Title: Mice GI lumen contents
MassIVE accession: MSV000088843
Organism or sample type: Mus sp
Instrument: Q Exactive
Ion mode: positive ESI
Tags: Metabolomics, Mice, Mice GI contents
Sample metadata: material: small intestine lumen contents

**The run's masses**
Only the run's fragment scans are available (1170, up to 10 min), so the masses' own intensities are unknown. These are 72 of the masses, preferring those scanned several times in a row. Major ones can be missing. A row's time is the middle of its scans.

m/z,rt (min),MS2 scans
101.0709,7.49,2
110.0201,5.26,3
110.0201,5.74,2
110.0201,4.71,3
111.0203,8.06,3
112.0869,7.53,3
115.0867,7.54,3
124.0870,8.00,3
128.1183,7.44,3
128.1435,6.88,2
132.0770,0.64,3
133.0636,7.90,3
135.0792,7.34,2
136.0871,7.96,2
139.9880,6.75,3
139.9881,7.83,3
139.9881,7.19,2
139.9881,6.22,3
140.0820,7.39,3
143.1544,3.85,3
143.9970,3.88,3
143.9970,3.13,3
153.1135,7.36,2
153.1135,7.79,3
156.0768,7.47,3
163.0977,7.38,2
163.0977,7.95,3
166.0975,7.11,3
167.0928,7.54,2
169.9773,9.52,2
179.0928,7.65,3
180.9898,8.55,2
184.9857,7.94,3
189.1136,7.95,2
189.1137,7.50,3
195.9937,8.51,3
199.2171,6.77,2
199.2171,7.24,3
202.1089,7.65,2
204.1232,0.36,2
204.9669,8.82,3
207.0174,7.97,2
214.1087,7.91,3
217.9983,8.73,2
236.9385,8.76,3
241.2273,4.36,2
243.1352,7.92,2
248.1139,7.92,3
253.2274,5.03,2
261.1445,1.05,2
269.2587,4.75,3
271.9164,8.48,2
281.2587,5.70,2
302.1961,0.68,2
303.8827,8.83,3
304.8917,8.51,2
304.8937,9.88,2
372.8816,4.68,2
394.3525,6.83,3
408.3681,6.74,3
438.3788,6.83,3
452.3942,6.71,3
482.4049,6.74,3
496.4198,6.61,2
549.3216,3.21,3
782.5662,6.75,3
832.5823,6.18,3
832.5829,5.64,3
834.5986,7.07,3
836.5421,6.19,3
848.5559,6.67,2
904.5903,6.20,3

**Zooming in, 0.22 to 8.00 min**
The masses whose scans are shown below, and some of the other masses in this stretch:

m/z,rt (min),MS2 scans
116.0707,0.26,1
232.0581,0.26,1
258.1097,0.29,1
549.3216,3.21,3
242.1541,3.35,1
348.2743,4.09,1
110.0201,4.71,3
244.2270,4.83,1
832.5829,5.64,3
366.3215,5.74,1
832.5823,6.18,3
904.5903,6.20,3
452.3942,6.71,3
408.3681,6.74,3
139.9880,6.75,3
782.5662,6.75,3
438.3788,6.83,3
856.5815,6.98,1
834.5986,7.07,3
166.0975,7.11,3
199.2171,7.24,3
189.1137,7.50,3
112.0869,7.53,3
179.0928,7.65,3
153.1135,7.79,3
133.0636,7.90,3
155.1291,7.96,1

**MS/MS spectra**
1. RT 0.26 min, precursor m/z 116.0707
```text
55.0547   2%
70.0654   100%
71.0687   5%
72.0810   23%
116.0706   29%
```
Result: Ion formula C5H10NO2+; adduct and structure open. (p = 1.00). Class: Carboxylic acids and derivatives. Possibly formed in the source.
Peaks: 116.0706 = precursor; 72.0810 = C4H10N+ (CO2 lost); 70.0654 = C4H8N+ (CH2O2 lost)

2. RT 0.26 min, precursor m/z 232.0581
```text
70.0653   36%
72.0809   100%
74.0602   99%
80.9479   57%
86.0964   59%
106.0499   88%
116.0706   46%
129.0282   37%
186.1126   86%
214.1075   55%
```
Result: C7H15KNO5+; most likely C7H15NO5 as [M+K]+. No structure assigned. (p = 0.92). Class: Organooxygen compounds. This ion alone may not settle the call.
Peaks: 116.0706 = C5H10NO2+ (C2H5KO3 lost); 106.0499 = C3H8NO3+ (C4H7KO2 lost); 86.0964 = C5H12N+ (C2H3KO5 lost); 74.0602 = C3H8NO+ (C4H7KO4 lost); 72.0809 = C4H10N+ (C3H5KO5 lost); 70.0653 = C4H8N+ (C3H7KO5 lost)

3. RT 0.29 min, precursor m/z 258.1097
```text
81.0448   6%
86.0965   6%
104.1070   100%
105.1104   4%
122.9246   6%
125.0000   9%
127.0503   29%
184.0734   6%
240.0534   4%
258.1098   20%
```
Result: Ion formula C8H21NO6P+; adduct and structure open. (p = 1.00). Class: Glycerophospholipids.
Peaks: 258.1098 = precursor; 184.0734 = C5H15NO4P+ (C3H6O2 lost); 125.0000 = C2H6O4P+ (C6H15NO2 lost); 104.1070 = C5H14NO+ (C3H7O5P lost); 86.0965 = C5H12N+ (C3H9O6P lost)

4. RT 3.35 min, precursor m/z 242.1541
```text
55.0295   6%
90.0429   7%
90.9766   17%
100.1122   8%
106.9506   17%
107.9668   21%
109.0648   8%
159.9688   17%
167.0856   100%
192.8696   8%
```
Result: Ion formula C16H20NO+; adduct and structure open. (p = 0.91).
Peaks: 167.0856 = C13H11+ (C3H9NO lost); 109.0648 = C7H9O+ (C9H11N lost); 100.1122 = C6H14N+ (C10H6O lost)

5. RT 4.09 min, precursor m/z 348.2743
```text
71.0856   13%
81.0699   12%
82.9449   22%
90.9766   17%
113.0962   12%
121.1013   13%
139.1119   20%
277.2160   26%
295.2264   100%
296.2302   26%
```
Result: C18H38NO5+; most likely C18H34O5 as [M+NH4]+. No structure assigned. (p = 0.93). Class: Fatty Acyls.
Peaks: 295.2264 = C18H31O3+ (2 H2O + NH3 lost); 277.2160 = C18H29O2+; 139.1119 = C9H15O+; 121.1013 = C9H13+; 113.0962 = C7H13O+; 81.0699 = C6H9+; 71.0856 = C5H11+

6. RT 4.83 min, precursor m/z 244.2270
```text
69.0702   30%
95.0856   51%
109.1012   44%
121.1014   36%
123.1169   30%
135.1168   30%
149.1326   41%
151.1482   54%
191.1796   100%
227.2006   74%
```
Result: Ion formula C14H30NO2+; adduct and structure open. (p = 1.00).
Peaks: 227.2006 = C14H27O2+ (NH3 lost); 191.1796 = C14H23+ (2 H2O + NH3 lost); 151.1482 = C11H19+; 149.1326 = C11H17+; 123.1169 = C9H15+; 121.1014 = C9H13+; 109.1012 = C8H13+; 95.0856 = C7H11+; 69.0702 = C5H9+ (C9H21NO2 lost)

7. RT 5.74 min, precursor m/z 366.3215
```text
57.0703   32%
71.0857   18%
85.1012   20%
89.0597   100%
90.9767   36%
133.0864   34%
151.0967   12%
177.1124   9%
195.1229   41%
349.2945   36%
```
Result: C19H44NO5+; most likely C19H40O5 as [M+NH4]+. No structure assigned. (p = 0.94). Class: Organooxygen compounds.
Structure candidates for C19H40O5 [M+NH4]+, most likely first: 2-[2-[2-(2-undecoxyethoxy)ethoxy]ethoxy]ethanol, CCCCCCCCCCCOCCOCCOCCOCCO: 0.49; other: 0.51
Peaks: 349.2945 = C19H41O5+ (NH3 lost); 195.1229 = C8H19O5+ (C11H25N lost); 151.0967 = C6H15O4+; 85.1012 = C6H13+; 71.0857 = C5H11+; 57.0703 = C4H9+

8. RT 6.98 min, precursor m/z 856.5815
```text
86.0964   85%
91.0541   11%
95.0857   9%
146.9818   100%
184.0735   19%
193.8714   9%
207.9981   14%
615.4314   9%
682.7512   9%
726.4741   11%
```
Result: [M+Na]+ of PC 40:6, C48H84NO8P. This ion alone may not settle the call. (p = 0.91).
Peaks: 207.9981 = C3H8NNaO6P+; 146.9818 = C2H5NaO4P+; 95.0857 = C7H11+; 91.0541 = C7H7+; 86.0964 = C5H12N+

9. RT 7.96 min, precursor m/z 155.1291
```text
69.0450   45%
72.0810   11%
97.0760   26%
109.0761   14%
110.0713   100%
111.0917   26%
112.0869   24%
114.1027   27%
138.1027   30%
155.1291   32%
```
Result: Ion formula C7H15N4+; adduct and structure open. (p = 1.00).
Peaks: 155.1291 = precursor; 138.1027 = C7H12N3+ (NH3 lost); 114.1027 = C5H12N3+ (C2H3N lost); 112.0869 = C5H10N3+ (C2H5N lost); 111.0917 = C6H11N2+ (CH4N2 lost); 110.0713 = C5H8N3+ (C2H7N lost); 109.0761 = C6H9N2+ (CH6N2 lost); 97.0760 = C5H9N2+ (C2H6N2 lost); 72.0810 = C4H10N+ (C3H5N3 lost); 69.0450 = C3H5N2+ (C4H10N2 lost)

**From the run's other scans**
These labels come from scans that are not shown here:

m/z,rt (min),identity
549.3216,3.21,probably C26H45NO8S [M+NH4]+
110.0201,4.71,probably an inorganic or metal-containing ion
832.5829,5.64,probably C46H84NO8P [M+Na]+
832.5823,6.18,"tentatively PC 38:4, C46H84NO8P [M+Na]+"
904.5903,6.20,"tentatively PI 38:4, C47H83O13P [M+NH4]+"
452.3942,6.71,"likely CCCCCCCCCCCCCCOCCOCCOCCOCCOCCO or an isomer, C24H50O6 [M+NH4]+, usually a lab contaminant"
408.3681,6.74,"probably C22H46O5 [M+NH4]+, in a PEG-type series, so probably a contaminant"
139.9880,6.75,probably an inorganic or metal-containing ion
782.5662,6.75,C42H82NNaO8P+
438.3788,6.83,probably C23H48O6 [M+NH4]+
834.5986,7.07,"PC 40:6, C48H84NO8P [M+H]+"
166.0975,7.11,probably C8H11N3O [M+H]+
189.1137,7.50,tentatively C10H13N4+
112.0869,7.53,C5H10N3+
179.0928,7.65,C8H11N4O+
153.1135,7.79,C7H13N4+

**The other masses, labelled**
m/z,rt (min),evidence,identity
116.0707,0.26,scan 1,C5H10NO2+
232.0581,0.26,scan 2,probably C7H15NO5 [M+K]+
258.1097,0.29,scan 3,C8H21NO6P+
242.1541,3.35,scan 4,C16H20NO+
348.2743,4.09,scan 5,probably C18H34O5 [M+NH4]+
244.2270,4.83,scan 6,C14H30NO2+
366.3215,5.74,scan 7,probably C19H40O5 [M+NH4]+
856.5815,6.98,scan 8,"likely PC 40:6, C48H84NO8P [M+Na]+"
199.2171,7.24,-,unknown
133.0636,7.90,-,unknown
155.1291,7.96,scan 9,C7H15N4+